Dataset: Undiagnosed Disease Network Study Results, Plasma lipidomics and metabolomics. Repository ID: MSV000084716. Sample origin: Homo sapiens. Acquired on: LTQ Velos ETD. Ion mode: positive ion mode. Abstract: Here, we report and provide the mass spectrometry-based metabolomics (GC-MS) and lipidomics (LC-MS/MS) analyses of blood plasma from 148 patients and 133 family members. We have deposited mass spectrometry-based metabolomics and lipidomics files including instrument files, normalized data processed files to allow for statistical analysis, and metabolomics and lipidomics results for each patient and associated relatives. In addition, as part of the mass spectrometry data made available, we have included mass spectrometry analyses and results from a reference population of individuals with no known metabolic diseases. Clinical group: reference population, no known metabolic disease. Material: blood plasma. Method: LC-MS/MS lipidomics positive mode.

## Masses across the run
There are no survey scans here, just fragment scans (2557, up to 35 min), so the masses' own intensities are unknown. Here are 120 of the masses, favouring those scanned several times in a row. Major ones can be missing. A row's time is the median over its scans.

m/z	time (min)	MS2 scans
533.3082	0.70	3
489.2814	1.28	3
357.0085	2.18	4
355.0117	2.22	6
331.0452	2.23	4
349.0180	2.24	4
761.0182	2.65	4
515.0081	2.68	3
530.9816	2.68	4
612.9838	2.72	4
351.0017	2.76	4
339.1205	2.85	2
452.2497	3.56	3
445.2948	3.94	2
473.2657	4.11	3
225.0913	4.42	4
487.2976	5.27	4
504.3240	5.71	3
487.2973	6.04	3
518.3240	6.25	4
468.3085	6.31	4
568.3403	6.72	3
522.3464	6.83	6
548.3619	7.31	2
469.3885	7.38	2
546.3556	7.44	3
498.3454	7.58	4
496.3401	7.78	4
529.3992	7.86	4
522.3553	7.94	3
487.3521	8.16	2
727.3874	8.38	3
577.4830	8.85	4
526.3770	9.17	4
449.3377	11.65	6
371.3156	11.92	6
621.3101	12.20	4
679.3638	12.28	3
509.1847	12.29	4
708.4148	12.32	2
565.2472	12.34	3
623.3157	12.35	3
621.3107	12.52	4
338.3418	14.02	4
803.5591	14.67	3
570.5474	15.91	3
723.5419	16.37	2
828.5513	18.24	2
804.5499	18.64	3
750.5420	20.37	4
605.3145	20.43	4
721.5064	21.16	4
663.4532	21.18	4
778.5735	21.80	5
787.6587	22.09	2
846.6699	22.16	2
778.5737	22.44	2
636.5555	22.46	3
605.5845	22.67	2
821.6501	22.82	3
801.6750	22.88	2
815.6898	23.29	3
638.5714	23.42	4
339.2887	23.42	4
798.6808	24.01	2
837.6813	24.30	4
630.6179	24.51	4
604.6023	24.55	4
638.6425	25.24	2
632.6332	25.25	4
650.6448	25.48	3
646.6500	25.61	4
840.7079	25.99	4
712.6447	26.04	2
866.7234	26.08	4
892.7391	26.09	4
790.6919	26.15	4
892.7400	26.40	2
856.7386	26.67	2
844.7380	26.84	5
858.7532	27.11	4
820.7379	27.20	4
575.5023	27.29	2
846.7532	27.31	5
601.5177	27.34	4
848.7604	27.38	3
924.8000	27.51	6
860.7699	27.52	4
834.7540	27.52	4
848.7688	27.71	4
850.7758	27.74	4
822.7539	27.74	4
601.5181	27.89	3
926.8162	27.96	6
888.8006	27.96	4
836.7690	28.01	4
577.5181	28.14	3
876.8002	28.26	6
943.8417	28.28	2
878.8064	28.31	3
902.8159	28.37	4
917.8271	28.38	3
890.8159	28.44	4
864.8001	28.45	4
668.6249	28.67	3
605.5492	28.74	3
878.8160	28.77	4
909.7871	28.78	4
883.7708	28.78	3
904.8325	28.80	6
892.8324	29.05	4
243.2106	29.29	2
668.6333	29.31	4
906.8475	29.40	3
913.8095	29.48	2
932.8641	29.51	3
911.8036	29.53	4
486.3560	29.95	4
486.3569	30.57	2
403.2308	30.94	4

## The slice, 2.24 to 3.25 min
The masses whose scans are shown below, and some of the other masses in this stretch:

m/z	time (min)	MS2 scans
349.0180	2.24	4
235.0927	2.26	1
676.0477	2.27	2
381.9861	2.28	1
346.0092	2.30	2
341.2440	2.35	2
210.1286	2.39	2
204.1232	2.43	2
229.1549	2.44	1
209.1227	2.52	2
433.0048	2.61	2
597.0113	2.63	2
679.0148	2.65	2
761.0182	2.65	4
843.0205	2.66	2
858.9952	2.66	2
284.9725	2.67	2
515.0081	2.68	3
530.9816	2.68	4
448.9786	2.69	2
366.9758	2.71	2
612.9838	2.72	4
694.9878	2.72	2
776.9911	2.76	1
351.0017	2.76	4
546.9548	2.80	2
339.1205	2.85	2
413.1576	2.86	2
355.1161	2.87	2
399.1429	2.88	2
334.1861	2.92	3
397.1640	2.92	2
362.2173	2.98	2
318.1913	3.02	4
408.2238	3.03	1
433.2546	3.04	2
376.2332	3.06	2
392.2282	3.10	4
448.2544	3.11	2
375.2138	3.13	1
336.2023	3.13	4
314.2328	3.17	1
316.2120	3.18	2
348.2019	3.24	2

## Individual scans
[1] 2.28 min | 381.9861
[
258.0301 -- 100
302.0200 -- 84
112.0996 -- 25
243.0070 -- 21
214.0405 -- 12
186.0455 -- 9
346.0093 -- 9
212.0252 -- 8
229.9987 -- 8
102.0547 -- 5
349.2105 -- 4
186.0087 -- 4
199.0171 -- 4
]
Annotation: Reads as iron adduct ion (FeC13H12NO9+).

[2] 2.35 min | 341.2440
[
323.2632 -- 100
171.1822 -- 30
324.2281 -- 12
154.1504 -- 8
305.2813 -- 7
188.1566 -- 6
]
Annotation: Composition C18H33N2O4+; not identified further. A better scan would help confirm this. Much of the strong signal is not assigned to this ion.

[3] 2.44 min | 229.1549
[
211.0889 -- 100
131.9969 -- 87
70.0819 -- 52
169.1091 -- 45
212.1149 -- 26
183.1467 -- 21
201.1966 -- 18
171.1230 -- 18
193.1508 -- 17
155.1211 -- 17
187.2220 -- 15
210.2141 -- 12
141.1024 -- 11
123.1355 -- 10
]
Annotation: Low-mass fragments fit 141.1024 C7H13N2O+. Formula: undetermined. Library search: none.

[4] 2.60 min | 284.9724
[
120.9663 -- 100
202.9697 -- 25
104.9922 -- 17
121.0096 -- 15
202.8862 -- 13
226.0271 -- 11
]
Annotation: Reads as inorganic or metal-containing ion.

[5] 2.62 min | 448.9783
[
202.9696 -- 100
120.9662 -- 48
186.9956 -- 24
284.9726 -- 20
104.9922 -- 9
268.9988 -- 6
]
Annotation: Reads as inorganic or metal-containing ion.

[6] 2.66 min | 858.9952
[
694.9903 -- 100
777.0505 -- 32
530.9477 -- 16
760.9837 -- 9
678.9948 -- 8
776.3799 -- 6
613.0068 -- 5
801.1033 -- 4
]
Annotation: Reads as salt cluster ion (C20H30O20Na10K+). A better scan would help confirm this.

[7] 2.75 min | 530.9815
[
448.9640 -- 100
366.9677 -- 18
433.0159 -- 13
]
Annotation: Reads as inorganic or metal-containing ion.

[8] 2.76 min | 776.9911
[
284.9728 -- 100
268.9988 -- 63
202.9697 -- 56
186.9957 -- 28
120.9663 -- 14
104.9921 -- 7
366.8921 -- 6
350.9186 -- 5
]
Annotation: Reads as salt cluster ion (C16H27O20PNa9+).

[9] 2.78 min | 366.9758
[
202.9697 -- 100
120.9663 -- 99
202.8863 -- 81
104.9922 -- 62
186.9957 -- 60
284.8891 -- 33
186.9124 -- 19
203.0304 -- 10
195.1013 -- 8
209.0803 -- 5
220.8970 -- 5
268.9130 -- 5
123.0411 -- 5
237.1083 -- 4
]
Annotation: Reads as salt cluster ion (C6H12O10PNa4+).

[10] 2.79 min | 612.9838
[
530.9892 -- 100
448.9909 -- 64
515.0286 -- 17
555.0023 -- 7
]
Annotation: Reads as inorganic or metal-containing ion. A better scan would help confirm this.

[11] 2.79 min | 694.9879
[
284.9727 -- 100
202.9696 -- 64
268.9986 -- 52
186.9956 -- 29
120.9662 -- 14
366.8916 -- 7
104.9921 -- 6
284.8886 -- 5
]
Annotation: Reads as inorganic or metal-containing ion.

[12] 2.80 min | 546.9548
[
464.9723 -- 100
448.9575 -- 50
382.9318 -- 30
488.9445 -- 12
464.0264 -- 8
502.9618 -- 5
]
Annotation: Reads as inorganic or metal-containing ion.

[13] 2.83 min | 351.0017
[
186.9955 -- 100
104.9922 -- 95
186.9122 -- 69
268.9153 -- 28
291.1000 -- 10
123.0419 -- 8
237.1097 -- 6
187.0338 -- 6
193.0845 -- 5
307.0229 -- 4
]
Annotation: Reads as salt cluster ion (C8H12O8Na5+). A better scan would help confirm this.

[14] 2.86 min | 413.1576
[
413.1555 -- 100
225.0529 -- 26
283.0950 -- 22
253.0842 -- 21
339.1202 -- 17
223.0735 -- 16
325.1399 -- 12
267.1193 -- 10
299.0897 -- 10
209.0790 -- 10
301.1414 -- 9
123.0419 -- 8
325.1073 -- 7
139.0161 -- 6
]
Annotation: Candidate ion formulas, none certain: C21H26NaO7+ 0.14. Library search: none.

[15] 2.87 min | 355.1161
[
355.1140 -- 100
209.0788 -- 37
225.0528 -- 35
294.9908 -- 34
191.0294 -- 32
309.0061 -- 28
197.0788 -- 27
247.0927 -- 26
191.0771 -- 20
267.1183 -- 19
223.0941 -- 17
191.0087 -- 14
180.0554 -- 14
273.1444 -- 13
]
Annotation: Formula: undetermined. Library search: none.

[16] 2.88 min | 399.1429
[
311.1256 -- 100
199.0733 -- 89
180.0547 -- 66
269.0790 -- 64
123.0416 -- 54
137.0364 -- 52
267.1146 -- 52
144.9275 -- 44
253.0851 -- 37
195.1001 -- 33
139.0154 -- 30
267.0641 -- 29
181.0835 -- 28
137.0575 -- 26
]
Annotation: Mass differences fit C6H10O4 to 253.0851. Formula: undetermined. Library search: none.

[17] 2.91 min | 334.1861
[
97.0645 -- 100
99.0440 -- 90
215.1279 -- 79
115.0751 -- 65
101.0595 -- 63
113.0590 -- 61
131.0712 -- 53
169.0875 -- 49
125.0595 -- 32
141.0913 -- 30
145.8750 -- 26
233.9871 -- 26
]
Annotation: Ion C15H28NO7+, likely [M+NH4]+ of C15H24O7; structure open. A better scan would help confirm this.

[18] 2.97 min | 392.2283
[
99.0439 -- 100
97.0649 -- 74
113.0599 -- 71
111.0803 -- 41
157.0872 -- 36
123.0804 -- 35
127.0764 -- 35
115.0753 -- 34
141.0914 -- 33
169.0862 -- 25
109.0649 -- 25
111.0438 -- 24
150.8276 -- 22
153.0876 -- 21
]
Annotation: Fragment formulas: 113.0599 C6H9O2+, 111.0803 C7H11O+, 99.0439 C5H7O2+, 97.0649 C6H9O+. Ion formula probably C18H34NO8+.

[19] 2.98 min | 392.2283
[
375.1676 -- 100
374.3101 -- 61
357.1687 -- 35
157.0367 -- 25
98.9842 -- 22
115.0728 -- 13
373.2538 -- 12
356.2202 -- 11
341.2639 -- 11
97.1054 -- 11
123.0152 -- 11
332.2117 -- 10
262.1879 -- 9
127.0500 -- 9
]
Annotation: Low-mass fragments fit 127.0500 C5H7N2O2+. Formula: undetermined. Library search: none.

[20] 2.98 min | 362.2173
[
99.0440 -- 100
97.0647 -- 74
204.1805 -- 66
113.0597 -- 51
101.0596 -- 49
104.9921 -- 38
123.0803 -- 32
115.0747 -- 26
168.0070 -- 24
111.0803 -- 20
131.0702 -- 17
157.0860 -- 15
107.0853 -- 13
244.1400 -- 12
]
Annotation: Ion C17H32NO7+, likely [M+NH4]+ of C17H28O7; structure open.

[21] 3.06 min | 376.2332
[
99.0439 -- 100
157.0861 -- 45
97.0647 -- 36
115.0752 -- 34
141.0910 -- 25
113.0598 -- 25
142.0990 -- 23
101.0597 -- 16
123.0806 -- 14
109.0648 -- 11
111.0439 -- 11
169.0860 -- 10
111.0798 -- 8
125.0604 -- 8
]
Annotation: Ion formula probably C18H34NO7+. A better scan would help confirm this.

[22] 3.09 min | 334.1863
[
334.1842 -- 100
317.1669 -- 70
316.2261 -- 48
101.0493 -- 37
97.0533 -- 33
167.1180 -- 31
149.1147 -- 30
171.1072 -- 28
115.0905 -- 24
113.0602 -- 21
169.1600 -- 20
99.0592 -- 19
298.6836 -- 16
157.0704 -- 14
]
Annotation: Composition C15H28NO7+; not identified further. A better scan would help confirm this. Much of the strong signal is not assigned to this ion.

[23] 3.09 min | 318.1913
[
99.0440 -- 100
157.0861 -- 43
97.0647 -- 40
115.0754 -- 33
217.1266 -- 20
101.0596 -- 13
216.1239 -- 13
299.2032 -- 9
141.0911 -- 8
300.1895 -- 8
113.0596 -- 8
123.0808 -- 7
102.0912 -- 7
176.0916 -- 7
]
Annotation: Ion C15H28NO6+, likely [M+NH4]+ of C15H24O6; structure open.
Structure candidates for C15H24O6 [M+NH4]+, most likely first: CC=COC1C(C2COC(C)(C)O2)OC2OC(C)(C)OC21 (11%); none of these (89%)

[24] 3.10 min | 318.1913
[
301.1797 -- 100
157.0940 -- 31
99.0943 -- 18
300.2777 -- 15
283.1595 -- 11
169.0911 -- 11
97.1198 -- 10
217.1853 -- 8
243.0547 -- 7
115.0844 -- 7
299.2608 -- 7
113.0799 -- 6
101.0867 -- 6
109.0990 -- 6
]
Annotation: Composition C15H28NO6+; not identified further. A better scan would help confirm this. Much of the strong signal is not assigned to this ion.

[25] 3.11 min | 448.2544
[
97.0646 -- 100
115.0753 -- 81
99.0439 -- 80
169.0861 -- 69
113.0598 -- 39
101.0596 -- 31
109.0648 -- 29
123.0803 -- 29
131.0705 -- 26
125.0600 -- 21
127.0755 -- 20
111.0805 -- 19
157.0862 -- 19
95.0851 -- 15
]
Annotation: Ion formula probably C21H38NO9+.

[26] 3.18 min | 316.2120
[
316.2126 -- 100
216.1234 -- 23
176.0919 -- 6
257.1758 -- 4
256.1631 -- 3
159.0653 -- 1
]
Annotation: Ion C16H30NO5+, likely [M+H]+ of C16H29NO5; structure open.
Structure candidates for C16H29NO5 [M+H]+, most likely first: COC(=O)CCC(=O)OCCN1C(C)(C)CC(O)CC1(C)C (37%); C=C(CC(=O)OC)OOCCN1C(C)(C)CC(O)CC1(C)C (17%); none of these (46%)

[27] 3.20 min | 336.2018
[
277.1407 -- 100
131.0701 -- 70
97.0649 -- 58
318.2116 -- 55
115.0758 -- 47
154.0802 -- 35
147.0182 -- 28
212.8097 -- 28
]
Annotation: Ion formula probably C15H30NO7+. Another ion of the same compound would help confirm this.

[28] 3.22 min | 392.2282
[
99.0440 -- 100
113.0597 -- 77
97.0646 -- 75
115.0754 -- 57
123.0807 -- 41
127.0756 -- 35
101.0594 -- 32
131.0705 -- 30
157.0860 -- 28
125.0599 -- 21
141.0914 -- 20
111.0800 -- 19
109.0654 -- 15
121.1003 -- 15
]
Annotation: Fragment formulas: 113.0597 C6H9O2+, 99.0440 C5H7O2+. Ion formula probably C18H34NO8+.

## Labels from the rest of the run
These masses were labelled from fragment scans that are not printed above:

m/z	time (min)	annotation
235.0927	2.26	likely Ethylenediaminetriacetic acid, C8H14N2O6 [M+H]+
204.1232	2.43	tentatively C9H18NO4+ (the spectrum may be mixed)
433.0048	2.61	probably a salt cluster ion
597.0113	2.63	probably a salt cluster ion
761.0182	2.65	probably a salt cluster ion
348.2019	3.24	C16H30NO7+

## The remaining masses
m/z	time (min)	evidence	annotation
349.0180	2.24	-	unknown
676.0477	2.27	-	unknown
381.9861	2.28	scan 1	probably an iron adduct ion
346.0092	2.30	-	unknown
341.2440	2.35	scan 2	probably C18H33N2O4+ (the spectrum may be mixed)
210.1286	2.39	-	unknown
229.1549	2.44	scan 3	unknown
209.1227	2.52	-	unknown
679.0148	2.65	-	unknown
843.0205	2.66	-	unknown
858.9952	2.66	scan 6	probably a salt cluster ion
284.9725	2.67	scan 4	probably an inorganic or metal-containing ion
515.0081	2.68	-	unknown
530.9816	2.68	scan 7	probably an inorganic or metal-containing ion
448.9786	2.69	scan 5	probably an inorganic or metal-containing ion
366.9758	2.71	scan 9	probably a salt cluster ion
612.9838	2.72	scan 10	probably an inorganic or metal-containing ion
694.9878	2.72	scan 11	probably an inorganic or metal-containing ion
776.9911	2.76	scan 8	probably a salt cluster ion
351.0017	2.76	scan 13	probably a salt cluster ion
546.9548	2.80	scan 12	probably an inorganic or metal-containing ion
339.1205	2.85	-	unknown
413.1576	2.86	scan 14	unknown
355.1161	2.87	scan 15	unknown
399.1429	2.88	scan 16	unknown
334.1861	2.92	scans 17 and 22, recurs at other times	probably C15H24O7 [M+NH4]+ (perhaps background, or a peak's tail)
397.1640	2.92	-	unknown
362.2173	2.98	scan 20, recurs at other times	probably C17H28O7 [M+NH4]+ (perhaps background, or a peak's tail)
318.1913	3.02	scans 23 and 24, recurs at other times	probably C15H24O6 [M+NH4]+ (perhaps background, or a peak's tail)
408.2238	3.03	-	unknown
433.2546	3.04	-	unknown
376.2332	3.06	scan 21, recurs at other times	tentatively C18H34NO7+ (perhaps background, or a peak's tail)
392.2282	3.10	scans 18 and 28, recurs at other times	tentatively C18H34NO8+ (perhaps background, or a peak's tail)
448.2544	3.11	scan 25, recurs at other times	tentatively C21H38NO9+ (perhaps background, or a peak's tail)
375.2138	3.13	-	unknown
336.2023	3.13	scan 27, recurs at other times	tentatively C15H30NO7+ (perhaps background, or a peak's tail)
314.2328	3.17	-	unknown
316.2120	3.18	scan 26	probably C16H29NO5 [M+H]+